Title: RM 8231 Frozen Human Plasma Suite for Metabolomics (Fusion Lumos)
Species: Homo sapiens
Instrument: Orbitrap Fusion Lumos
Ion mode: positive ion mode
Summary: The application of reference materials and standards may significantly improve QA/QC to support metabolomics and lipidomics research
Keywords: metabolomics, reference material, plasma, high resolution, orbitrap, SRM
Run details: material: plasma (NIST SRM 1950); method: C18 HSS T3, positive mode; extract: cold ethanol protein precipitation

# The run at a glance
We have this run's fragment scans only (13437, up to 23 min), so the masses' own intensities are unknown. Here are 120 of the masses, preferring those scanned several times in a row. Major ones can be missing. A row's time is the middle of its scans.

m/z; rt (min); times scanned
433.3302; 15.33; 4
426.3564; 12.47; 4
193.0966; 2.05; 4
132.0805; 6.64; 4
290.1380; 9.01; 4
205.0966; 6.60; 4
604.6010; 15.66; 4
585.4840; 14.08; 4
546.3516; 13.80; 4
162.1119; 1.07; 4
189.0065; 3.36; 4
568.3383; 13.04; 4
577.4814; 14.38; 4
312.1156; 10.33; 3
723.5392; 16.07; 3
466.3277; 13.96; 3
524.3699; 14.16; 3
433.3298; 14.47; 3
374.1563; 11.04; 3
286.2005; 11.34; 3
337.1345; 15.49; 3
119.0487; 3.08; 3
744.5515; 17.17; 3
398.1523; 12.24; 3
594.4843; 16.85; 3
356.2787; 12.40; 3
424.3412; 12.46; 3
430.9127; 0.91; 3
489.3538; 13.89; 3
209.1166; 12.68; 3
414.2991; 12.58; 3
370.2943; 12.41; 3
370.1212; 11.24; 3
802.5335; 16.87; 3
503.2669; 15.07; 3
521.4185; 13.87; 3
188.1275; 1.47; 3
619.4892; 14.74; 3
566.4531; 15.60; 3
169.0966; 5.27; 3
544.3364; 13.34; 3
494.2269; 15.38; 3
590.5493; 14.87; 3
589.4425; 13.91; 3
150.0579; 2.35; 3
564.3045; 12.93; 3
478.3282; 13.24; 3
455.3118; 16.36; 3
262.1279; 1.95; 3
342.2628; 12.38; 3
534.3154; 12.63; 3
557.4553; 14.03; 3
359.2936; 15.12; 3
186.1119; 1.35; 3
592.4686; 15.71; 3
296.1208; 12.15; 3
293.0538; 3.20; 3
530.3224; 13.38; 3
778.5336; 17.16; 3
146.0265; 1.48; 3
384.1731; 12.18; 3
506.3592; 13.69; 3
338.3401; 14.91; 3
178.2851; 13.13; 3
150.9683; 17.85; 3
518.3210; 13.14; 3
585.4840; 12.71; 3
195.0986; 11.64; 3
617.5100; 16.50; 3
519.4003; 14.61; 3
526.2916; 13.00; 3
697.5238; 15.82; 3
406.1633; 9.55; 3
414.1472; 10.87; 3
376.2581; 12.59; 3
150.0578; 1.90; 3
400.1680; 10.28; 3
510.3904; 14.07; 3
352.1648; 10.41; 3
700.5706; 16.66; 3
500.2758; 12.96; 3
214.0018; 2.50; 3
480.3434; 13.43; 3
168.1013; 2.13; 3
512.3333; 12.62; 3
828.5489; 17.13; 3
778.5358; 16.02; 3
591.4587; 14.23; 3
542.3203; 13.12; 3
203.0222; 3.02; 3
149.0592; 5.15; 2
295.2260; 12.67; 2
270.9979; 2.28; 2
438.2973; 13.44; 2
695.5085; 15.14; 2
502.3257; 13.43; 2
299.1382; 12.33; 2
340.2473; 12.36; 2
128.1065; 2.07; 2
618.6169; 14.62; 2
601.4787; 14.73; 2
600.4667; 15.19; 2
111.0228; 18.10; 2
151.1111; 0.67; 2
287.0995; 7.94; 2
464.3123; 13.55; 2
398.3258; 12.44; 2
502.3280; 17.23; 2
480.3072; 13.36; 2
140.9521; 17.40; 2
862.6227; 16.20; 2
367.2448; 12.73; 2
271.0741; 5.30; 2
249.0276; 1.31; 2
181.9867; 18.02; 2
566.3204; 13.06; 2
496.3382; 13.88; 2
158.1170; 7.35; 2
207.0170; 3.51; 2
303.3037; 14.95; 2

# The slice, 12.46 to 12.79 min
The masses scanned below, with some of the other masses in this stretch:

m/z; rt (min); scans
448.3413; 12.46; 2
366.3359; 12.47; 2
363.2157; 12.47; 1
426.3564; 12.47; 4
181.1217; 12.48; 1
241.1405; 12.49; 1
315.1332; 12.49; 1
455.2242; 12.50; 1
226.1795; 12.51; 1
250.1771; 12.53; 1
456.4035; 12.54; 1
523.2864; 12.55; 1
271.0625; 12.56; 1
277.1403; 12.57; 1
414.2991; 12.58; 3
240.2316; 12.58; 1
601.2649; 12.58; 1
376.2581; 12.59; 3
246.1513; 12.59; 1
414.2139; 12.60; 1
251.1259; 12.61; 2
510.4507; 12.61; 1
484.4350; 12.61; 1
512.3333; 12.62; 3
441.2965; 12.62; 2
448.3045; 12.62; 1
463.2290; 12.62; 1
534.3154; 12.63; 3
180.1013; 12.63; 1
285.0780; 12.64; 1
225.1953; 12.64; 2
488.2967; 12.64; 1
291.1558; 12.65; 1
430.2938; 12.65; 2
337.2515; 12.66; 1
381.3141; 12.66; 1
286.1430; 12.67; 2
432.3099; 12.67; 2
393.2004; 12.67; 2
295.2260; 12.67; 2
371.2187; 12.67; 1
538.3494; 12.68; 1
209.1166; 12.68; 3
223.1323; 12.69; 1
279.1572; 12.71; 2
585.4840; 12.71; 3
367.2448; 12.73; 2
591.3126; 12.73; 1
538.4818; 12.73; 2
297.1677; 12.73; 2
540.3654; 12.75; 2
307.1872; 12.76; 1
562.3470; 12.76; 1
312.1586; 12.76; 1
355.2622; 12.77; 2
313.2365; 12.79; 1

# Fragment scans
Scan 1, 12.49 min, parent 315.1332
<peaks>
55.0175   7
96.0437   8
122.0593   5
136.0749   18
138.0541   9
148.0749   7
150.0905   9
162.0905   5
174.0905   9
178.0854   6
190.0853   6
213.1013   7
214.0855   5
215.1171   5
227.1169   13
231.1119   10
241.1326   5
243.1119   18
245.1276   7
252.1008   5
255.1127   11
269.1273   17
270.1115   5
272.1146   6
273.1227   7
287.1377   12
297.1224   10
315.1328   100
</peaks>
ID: Ion formula probably C17H19N2O4+.
Annotated peaks: 315.1328 C17H19N2O4+ precursor | 297.1224 C17H17N2O3+ loss of H2O | 287.1377 C16H19N2O3+ loss of CO | 273.1227 C15H17N2O3+ loss of C2H2O | 272.1146 C15H16N2O3+• | 270.1115 C16H16NO3+ loss of CH3NO | 269.1273 C16H17N2O2+ loss of CH2O2 | 252.1008 C16H14NO2+ loss of CH5NO2 | 245.1276 C14H17N2O2+ loss of C3H2O2 | 243.1119 C14H15N2O2+ loss of C3H4O2 | 241.1326 C15H17N2O+ loss of C2H2O3 | 231.1119 C13H15N2O2+ loss of C4H4O2 | 227.1169 C14H15N2O+ loss of C3H4O3 | 215.1171 C13H15N2O+ | 214.0855 C13H12NO2+ | 213.1013 C13H13N2O+ | 190.0853 C11H12NO2+ | 178.0854 C10H12NO2+ | 174.0905 C11H12NO+ | 162.0905 C10H12NO+ | 150.0905 C9H12NO+ | 148.0749 C9H10NO+ | 138.0541 C7H8NO2+ | 136.0749 C8H10NO+ | 122.0593 C7H8NO+ | 96.0437 C5H6NO+ | 55.0175 C3H3O+

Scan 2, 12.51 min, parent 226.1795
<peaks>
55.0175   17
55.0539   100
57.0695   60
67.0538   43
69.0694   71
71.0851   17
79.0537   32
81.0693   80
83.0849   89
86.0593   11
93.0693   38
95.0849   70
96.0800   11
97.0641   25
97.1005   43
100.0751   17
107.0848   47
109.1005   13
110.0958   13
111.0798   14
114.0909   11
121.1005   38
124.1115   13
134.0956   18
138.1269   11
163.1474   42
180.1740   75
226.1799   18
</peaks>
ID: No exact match. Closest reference: FA 13:1;O2 ([M+H-H2O]+ 227.1642), shifted by -0.9840 (+HN -O). Ion formula C13H24NO2+. Reads as O replaced by NH (such as acid to amide). The formula is firmer than the structure.
Annotated peaks: 226.1799 C13H24NO2+ precursor | 180.1740 C12H22N+ loss of CH2O2 | 163.1474 C12H19+ loss of CH5NO2 | 138.1269 C9H16N+ loss of C4H8O2 | 124.1115 C8H14N+ | 121.1005 C9H13+ | 114.0909 C6H12NO+ | 111.0798 C7H11O+ | 110.0958 C7H12N+ | 109.1005 C8H13+ | 107.0848 C8H11+ | 100.0751 C5H10NO+ | 97.1005 C7H13+ | 97.0641 C6H9O+ | 96.0800 C6H10N+ | 95.0849 C7H11+ | 93.0693 C7H9+ | 83.0849 C6H11+ | 81.0693 C6H9+ | 79.0537 C6H7+ | 71.0851 C5H11+ | 69.0694 C5H9+ | 67.0538 C5H7+ | 57.0695 C4H9+ | 55.0539 C4H7+ | 55.0175 C3H3O+

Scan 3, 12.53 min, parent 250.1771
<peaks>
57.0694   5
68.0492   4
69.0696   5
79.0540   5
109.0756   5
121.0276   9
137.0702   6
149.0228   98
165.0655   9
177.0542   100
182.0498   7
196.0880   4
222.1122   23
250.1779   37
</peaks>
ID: Composition C13H25NNaO2+; not identified further. This ion alone may not settle the call. Some main peaks are unassigned, so the spectrum may be mixed.

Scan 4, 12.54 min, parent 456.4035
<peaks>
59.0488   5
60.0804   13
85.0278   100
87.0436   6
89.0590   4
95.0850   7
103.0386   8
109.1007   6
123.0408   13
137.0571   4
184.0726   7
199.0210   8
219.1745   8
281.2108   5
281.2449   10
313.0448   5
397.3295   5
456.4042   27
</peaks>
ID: CAR 20:0, C27H53NO4, [M+H]+; acylcarnitine by its class-specific fragments. The spectrum gives chain length, not branching or attachment site.
Annotated peaks: 456.4042 C27H54NO4+ precursor | 397.3295 C24H45O4+ loss of C3H9N | 281.2449 C18H33O2+ | 109.1007 C8H13+ | 103.0386 C4H7O3+ | 95.0850 C7H11+ | 87.0436 C4H7O2+ | 85.0278 C4H5O2+ | 60.0804 C3H10N+ | 59.0488 C3H7O+

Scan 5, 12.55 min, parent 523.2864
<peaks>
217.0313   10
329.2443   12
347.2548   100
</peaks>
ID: Likely formula C26H44O9 ([M+Na]+, ion C26H44NaO9+).
Annotated peaks: 347.2548 C22H35O3+ | 217.0313 C6H10NaO7+

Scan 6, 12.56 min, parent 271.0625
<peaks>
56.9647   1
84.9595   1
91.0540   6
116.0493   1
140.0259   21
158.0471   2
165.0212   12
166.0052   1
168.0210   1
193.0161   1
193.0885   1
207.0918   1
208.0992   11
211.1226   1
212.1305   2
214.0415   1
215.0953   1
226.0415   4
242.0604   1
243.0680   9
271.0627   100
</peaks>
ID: Likely formula C15H11ClN2O ([M+H]+, ion C15H12ClN2O+).
Annotated peaks: 271.0627 C15H12ClN2O+ precursor | 214.0415 C13H9ClN+ loss of C2H3NO | 208.0992 C14H12N2+• | 193.0161 C9H6ClN2O+ loss of C6H6 | 168.0210 C8H7ClNO+ | 166.0052 C8H5ClNO+ | 165.0212 C8H6ClN2+ | 140.0259 C7H7ClN+ | 116.0493 C8H6N+ | 91.0540 C7H7+

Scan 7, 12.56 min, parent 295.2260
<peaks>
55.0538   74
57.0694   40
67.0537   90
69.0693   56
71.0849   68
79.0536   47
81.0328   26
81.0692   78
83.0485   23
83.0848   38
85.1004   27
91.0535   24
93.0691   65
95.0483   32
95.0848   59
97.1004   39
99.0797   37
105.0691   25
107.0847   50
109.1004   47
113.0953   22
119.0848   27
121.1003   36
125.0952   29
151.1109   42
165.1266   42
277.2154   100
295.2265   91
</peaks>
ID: Composition C18H31O3+; not identified further.
Annotated peaks: 295.2265 C18H31O3+ precursor | 277.2154 C18H29O2+ loss of H2O | 165.1266 C11H17O+ | 151.1109 C10H15O+ | 125.0952 C8H13O+ | 121.1003 C9H13+ | 119.0848 C9H11+ | 113.0953 C7H13O+ | 109.1004 C8H13+ | 107.0847 C8H11+ | 105.0691 C8H9+ | 99.0797 C6H11O+ | 97.1004 C7H13+ | 95.0848 C7H11+ | 95.0483 C6H7O+ | 93.0691 C7H9+ | 91.0535 C7H7+ | 85.1004 C6H13+ | 83.0848 C6H11+ | 83.0485 C5H7O+ | 81.0692 C6H9+ | 81.0328 C5H5O+ | 79.0536 C6H7+ | 71.0849 C5H11+ | 69.0693 C5H9+ | 67.0537 C5H7+ | 57.0694 C4H9+ | 55.0538 C4H7+

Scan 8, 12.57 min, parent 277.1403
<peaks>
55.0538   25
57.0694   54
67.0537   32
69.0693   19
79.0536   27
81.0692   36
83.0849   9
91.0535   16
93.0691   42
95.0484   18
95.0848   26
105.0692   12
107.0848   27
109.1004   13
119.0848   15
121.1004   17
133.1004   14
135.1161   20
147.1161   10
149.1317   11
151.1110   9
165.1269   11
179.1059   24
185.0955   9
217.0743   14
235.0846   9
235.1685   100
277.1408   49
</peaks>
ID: Likely formula C14H22O4 ([M+Na]+, ion C14H22NaO4+).
Annotated peaks: 277.1408 C14H22NaO4+ precursor | 185.0955 C13H13O+ | 179.1059 C11H15O2+ loss of C3H7NaO2 | 165.1269 C11H17O+ | 151.1110 C10H15O+ | 149.1317 C11H17+ | 147.1161 C11H15+ | 135.1161 C10H15+ | 133.1004 C10H13+ | 121.1004 C9H13+ | 119.0848 C9H11+ | 109.1004 C8H13+ | 107.0848 C8H11+ | 105.0692 C8H9+ | 95.0848 C7H11+ | 95.0484 C6H7O+ | 93.0691 C7H9+ | 91.0535 C7H7+ | 83.0849 C6H11+ | 81.0692 C6H9+ | 79.0536 C6H7+ | 69.0693 C5H9+ | 67.0537 C5H7+ | 57.0694 C4H9+ | 55.0538 C4H7+

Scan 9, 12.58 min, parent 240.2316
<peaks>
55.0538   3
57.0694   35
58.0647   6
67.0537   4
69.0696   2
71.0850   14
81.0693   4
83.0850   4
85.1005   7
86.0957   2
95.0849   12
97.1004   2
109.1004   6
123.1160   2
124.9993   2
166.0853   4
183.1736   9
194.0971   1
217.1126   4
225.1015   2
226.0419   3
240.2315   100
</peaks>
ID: Composition C15H30NO+; not identified further.
Annotated peaks: 240.2315 C15H30NO+ precursor | 183.1736 C12H23O+ loss of C3H7N | 123.1160 C9H15+ | 109.1004 C8H13+ | 97.1004 C7H13+ | 95.0849 C7H11+ | 86.0957 C5H12N+ | 85.1005 C6H13+ | 83.0850 C6H11+ | 81.0693 C6H9+ | 71.0850 C5H11+ | 69.0696 C5H9+ | 67.0537 C5H7+ | 58.0647 C3H8N+ | 57.0694 C4H9+ | 55.0538 C4H7+
Ranked candidates for C15H31NO2 [M+H-H2O]+: Lauric isopropanolamide, CCCCCCCCCCCC(=O)NCC(C)O, p=15% | N-(3-hydroxypropyl)dodecanamide, CCCCCCCCCCCC(=O)NCCCO, p=8% | something else, p=77%

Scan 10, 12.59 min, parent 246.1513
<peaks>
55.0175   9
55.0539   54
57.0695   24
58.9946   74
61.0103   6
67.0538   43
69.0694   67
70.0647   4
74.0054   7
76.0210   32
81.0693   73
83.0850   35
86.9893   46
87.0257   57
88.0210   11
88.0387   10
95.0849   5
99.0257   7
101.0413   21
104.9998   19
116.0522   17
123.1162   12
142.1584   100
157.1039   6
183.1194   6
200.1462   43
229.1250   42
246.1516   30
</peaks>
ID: Composition C12H24NO2S+; not identified further. Likely class: Carboxylic acids and derivatives.
Annotated peaks: 246.1516 C12H24NO2S+ precursor | 229.1250 C12H21O2S+ loss of NH3 | 200.1462 C11H22NS+ loss of CH2O2 | 183.1194 C11H19S+ loss of CH5NO2 | 157.1039 C9H17S+ loss of C3H7NO2 | 142.1584 C9H20N+ | 123.1162 C9H15+ | 116.0522 C5H10NS+ | 104.9998 C3H5O2S+ | 101.0413 C5H9S+ | 99.0257 C5H7S+ | 95.0849 C7H11+ | 88.0387 C3H6NO2+ | 88.0210 C3H6NS+ | 87.0257 C4H7S+ | 86.9893 C3H3OS+ | 83.0850 C6H11+ | 81.0693 C6H9+ | 76.0210 C2H6NS+ | 74.0054 C2H4NS+ | 70.0647 C4H8N+ | 69.0694 C5H9+ | 67.0538 C5H7+ | 61.0103 C2H5S+ | 58.9946 C2H3S+ | 57.0695 C4H9+ | 55.0539 C4H7+ | 55.0175 C3H3O+

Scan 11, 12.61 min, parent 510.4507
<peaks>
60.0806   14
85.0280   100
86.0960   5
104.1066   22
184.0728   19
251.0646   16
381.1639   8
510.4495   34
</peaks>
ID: CAR 24:1, C31H59NO4, [M+H]+; acylcarnitine by its class-specific fragments.
Annotated peaks: 510.4495 C31H60NO4+ precursor | 104.1066 C5H14NO+ | 86.0960 C5H12N+ | 85.0280 C4H5O2+ | 60.0806 C3H10N+

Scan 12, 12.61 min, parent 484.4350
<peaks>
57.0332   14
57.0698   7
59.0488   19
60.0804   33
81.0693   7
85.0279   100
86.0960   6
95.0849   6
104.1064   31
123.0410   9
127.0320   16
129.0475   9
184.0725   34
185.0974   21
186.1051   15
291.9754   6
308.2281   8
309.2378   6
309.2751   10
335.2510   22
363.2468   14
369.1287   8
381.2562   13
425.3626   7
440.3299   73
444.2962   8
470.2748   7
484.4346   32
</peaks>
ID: Fragments are those of a acylcarnitine. Mass fits CAR 22:0, C29H57NO4, as [M+H]+.
Annotated peaks: 484.4346 C29H58NO4+ precursor | 104.1064 C5H14NO+ | 95.0849 C7H11+ | 86.0960 C5H12N+ | 85.0279 C4H5O2+ | 81.0693 C6H9+ | 60.0804 C3H10N+ | 59.0488 C3H7O+ | 57.0698 C4H9+ | 57.0332 C3H5O+

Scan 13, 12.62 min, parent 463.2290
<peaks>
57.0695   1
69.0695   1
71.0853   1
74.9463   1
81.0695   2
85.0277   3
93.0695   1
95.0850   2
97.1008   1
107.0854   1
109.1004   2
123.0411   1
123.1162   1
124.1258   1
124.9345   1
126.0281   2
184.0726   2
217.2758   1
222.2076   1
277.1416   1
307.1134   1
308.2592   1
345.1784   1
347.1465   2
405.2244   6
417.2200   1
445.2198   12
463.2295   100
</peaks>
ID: Ion formula probably C23H36NaO8+.
Annotated peaks: 463.2295 C23H36NaO8+ precursor | 405.2244 C23H33O6+ | 307.1134 C14H20NaO6+ | 277.1416 C16H21O4+ | 123.1162 C9H15+ | 123.0411 C5H8NaO2+ | 109.1004 C8H13+ | 107.0854 C8H11+ | 97.1008 C7H13+ | 95.0850 C7H11+ | 93.0695 C7H9+ | 85.0277 C4H5O2+ | 81.0695 C6H9+ | 71.0853 C5H11+ | 69.0695 C5H9+ | 57.0695 C4H9+

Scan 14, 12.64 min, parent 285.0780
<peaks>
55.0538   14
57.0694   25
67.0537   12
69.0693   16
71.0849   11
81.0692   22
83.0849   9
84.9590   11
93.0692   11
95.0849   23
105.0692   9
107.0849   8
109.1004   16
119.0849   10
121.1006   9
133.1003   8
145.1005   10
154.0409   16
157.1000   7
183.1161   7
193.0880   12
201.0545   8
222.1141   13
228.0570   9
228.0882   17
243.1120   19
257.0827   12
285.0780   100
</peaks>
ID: Likely formula C16H13ClN2O ([M+H]+, ion C16H14ClN2O+). Likely class: Benzodiazepines. This scan alone may not settle the call.
Annotated peaks: 285.0780 C16H14ClN2O+ precursor | 257.0827 C15H14ClN2+ loss of CO | 228.0570 C14H11ClN+ loss of C2H3NO | 222.1141 C15H14N2+• | 193.0880 C14H11N+• | 157.1000 C12H13+ | 154.0409 C8H9ClN+ | 119.0849 C9H11+ | 107.0849 C8H11+ | 105.0692 C8H9+ | 93.0692 C7H9+ | 81.0692 C6H9+ | 69.0693 C5H9+ | 67.0537 C5H7+ | 57.0694 C4H9+ | 55.0538 C4H7+

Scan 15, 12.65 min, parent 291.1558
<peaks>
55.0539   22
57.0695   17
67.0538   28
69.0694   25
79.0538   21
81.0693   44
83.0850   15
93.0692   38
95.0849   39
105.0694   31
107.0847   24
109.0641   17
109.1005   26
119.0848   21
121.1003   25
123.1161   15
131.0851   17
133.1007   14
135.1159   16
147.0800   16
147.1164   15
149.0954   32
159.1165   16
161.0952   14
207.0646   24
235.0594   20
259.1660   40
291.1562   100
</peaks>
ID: Likely formula C15H24O4 ([M+Na]+, ion C15H24NaO4+).
Annotated peaks: 291.1562 C15H24NaO4+ precursor | 161.0952 C11H13O+ | 159.1165 C12H15+ | 149.0954 C10H13O+ | 147.1164 C11H15+ | 147.0800 C10H11O+ | 135.1159 C10H15+ | 133.1007 C10H13+ | 131.0851 C10H11+ | 123.1161 C9H15+ | 121.1003 C9H13+ | 119.0848 C9H11+ | 109.1005 C8H13+ | 109.0641 C7H9O+ | 107.0847 C8H11+ | 105.0694 C8H9+ | 95.0849 C7H11+ | 93.0692 C7H9+ | 83.0850 C6H11+ | 81.0693 C6H9+ | 79.0538 C6H7+ | 69.0694 C5H9+ | 67.0538 C5H7+ | 57.0695 C4H9+ | 55.0539 C4H7+

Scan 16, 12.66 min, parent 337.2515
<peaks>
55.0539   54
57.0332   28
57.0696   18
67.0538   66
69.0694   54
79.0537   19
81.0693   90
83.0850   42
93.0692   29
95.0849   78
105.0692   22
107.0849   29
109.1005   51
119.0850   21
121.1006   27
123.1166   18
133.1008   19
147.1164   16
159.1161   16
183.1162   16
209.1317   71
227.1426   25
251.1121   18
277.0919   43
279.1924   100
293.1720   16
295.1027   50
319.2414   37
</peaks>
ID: Ion formula probably C24H33O+. This scan alone may not settle the call.
Annotated peaks: 227.1426 C16H19O+ | 209.1317 C16H17+ | 183.1162 C14H15+ | 159.1161 C12H15+ | 147.1164 C11H15+ | 133.1008 C10H13+ | 123.1166 C9H15+ | 121.1006 C9H13+ | 119.0850 C9H11+ | 109.1005 C8H13+ | 107.0849 C8H11+ | 105.0692 C8H9+ | 95.0849 C7H11+ | 93.0692 C7H9+ | 83.0850 C6H11+ | 81.0693 C6H9+ | 79.0537 C6H7+ | 69.0694 C5H9+ | 67.0538 C5H7+ | 57.0696 C4H9+ | 57.0332 C3H5O+ | 55.0539 C4H7+

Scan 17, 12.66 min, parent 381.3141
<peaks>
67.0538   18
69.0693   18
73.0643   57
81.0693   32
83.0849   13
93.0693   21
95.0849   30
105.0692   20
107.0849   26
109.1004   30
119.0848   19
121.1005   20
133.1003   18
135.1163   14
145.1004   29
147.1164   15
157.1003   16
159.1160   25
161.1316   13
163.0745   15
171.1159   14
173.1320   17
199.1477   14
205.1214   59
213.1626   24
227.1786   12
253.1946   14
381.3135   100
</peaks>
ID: Low-mass fragments fit 173.1320 C13H17+, 171.1159 C13H15+, 161.1316 C12H17+, 159.1160 C12H15+, 157.1003 C12H13+, 147.1164 C11H15+, 145.1004 C11H13+, 135.1163 C10H15+, 133.1003 C10H13+, 121.1005 C9H13+, 119.0848 C9H11+, 109.1004 C8H13+, 107.0849 C8H11+, 105.0692 C8H9+, 95.0849 C7H11+, 93.0693 C7H9+, 83.0849 C6H11+, 81.0693 C6H9+, 73.0643 C4H9O+, 69.0693 C5H9+, 67.0538 C5H7+.

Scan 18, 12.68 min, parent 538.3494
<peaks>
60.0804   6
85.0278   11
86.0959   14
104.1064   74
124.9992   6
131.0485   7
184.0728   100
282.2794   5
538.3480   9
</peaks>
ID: Lipid LPC 18:1;O (C26H52NO8P, [M+H]+); chains and positions are not fixed.
Annotated peaks: 538.3480 C26H53NO8P+ precursor | 184.0728 C5H15NO4P+ | 131.0485 C9H7O+ | 124.9992 C2H6O4P+ | 104.1064 C5H14NO+ | 86.0959 C5H12N+ | 85.0278 C4H5O2+ | 60.0804 C3H10N+

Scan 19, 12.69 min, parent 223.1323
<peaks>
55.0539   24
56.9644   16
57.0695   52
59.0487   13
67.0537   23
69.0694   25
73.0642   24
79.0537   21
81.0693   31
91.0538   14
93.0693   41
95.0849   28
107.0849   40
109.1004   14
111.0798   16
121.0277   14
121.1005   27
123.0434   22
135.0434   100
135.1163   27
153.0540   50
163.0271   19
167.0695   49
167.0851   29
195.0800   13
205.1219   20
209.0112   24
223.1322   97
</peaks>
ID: Composition C13H19O3+; not identified further.
Annotated peaks: 223.1322 C13H19O3+ precursor | 205.1219 C13H17O2+ loss of H2O | 167.0695 C9H11O3+ loss of C4H8 | 153.0540 C8H9O3+ loss of C5H10 | 135.1163 C10H15+ loss of C3H4O3 | 135.0434 C8H7O2+ loss of C5H12O | 123.0434 C7H7O2+ | 121.1005 C9H13+ | 121.0277 C7H5O2+ | 111.0798 C7H11O+ | 109.1004 C8H13+ | 107.0849 C8H11+ | 95.0849 C7H11+ | 93.0693 C7H9+ | 91.0538 C7H7+ | 81.0693 C6H9+ | 79.0537 C6H7+ | 73.0642 C4H9O+ | 69.0694 C5H9+ | 67.0537 C5H7+ | 59.0487 C3H7O+ | 57.0695 C4H9+ | 55.0539 C4H7+

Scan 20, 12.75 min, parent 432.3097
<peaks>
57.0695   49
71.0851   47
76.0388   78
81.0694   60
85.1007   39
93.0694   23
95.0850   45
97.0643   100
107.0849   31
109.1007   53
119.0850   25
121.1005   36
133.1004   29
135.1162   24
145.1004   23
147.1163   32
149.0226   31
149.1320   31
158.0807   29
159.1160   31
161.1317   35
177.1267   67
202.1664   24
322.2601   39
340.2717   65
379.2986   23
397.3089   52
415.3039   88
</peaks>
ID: [M+H-H2O]+ of C26H43NO5; a weak lead is Glycoursodeoxycholic acid, CC(CCC(=O)NCC(=O)O)C1CCC2C3C(O)CC4CC(O)CCC4(C)C3CCC12C or something close to it. Likely class: Steroids and steroid derivatives.
Annotated peaks: 177.1267 C12H17O+ | 161.1317 C12H17+ | 159.1160 C12H15+ | 158.0807 C7H12NO3+ | 149.1320 C11H17+ | 149.0226 C8H5O3+ | 147.1163 C11H15+ | 145.1004 C11H13+ | 135.1162 C10H15+ | 133.1004 C10H13+ | 121.1005 C9H13+ | 119.0850 C9H11+ | 109.1007 C8H13+ | 107.0849 C8H11+ | 97.0643 C6H9O+ | 95.0850 C7H11+ | 93.0694 C7H9+ | 85.1007 C6H13+ | 81.0694 C6H9+ | 76.0388 C2H6NO2+ | 71.0851 C5H11+ | 57.0695 C4H9+

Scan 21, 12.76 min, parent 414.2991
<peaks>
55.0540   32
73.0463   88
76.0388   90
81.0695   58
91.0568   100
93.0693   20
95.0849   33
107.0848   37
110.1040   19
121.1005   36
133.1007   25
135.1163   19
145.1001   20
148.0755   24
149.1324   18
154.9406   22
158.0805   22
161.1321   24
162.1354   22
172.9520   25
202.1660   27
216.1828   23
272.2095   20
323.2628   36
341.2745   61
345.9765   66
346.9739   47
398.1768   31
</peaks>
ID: Ion formula probably C26H40NO3+.

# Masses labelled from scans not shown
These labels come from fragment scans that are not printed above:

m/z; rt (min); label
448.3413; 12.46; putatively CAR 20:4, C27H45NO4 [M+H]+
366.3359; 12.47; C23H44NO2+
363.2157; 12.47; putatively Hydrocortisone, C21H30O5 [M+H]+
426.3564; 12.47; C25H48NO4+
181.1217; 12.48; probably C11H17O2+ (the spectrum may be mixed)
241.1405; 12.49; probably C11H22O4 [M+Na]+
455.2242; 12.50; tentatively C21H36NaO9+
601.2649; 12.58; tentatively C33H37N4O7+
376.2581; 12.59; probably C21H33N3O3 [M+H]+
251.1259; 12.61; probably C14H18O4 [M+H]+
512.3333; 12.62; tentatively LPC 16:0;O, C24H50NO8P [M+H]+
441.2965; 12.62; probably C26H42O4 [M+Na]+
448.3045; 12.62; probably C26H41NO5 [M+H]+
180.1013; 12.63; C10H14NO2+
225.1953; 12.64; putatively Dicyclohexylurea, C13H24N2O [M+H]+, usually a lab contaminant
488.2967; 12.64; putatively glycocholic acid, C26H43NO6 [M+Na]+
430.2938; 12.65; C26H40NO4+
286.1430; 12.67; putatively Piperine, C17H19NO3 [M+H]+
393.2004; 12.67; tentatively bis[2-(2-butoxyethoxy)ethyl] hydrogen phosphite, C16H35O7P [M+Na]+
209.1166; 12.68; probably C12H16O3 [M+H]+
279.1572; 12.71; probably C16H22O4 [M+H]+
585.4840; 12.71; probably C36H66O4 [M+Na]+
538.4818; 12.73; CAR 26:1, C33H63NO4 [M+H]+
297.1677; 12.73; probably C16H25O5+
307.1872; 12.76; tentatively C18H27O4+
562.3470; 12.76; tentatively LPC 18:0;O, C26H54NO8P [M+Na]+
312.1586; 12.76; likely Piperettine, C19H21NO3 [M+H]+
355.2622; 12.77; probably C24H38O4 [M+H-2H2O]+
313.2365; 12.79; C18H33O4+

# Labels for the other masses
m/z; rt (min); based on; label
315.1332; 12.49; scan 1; tentatively C17H19N2O4+
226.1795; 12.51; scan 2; C13H24NO2+
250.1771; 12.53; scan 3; probably C13H25NNaO2+ (the spectrum may be mixed)
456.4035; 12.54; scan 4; CAR 20:0, C27H53NO4 [M+H]+
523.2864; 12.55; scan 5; probably C26H44O9 [M+Na]+
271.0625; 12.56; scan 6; probably C15H11ClN2O [M+H]+
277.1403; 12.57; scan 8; probably C14H22O4 [M+Na]+
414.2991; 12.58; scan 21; tentatively C26H40NO3+
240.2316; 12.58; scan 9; C15H30NO+
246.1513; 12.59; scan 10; C12H24NO2S+
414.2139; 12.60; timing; probably [M+K]+ of the molecule that gives 376.2581 (C21H33N3O3)
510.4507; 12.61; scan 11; CAR 24:1, C31H59NO4 [M+H]+
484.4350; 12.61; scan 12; CAR 22:0, C29H57NO4 [M+H]+
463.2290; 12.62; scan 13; tentatively C23H36NaO8+
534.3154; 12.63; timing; probably [M+Na]+ of the molecule that gives 512.3333 (tentatively LPC 16:0;O)
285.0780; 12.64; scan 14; probably C16H13ClN2O [M+H]+
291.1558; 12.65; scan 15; probably C15H24O4 [M+Na]+
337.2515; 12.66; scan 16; tentatively C24H33O+
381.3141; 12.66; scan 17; unassigned
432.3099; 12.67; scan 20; tentatively Glycoursodeoxycholic acid or an isomer, C26H43NO5 [M+H-H2O]+
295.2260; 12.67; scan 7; C18H31O3+
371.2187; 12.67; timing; probably [M+H]+ of the molecule that gives 393.2004 (C16H35O7P)
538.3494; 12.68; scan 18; LPC 18:1;O, C26H52NO8P [M+H]+
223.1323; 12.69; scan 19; C13H19O3+
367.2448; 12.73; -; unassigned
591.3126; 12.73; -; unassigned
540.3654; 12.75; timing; probably [M+H]+ of the molecule that gives 562.3470 (tentatively LPC 18:0;O)

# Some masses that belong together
- At 12.59 min, 2 masses probably come from one molecule, C21H33N3O3: 376.2581 [M+H]+ and 414.2139 [M+K]+.
- At 12.62 min, 2 masses probably come from one molecule, tentatively LPC 16:0;O (C24H50NO8P): 512.3333 [M+H]+ and 534.3154 [M+Na]+.
- At 12.67 min, 2 masses probably come from one molecule, tentatively bis[2-(2-butoxyethoxy)ethyl] hydrogen phosphite (C16H35O7P): 393.2004 [M+Na]+ and 371.2187 [M+H]+.
- At 12.76 min, 2 masses probably come from one molecule, tentatively LPC 18:0;O (C26H54NO8P): 562.3470 [M+Na]+ and 540.3654 [M+H]+.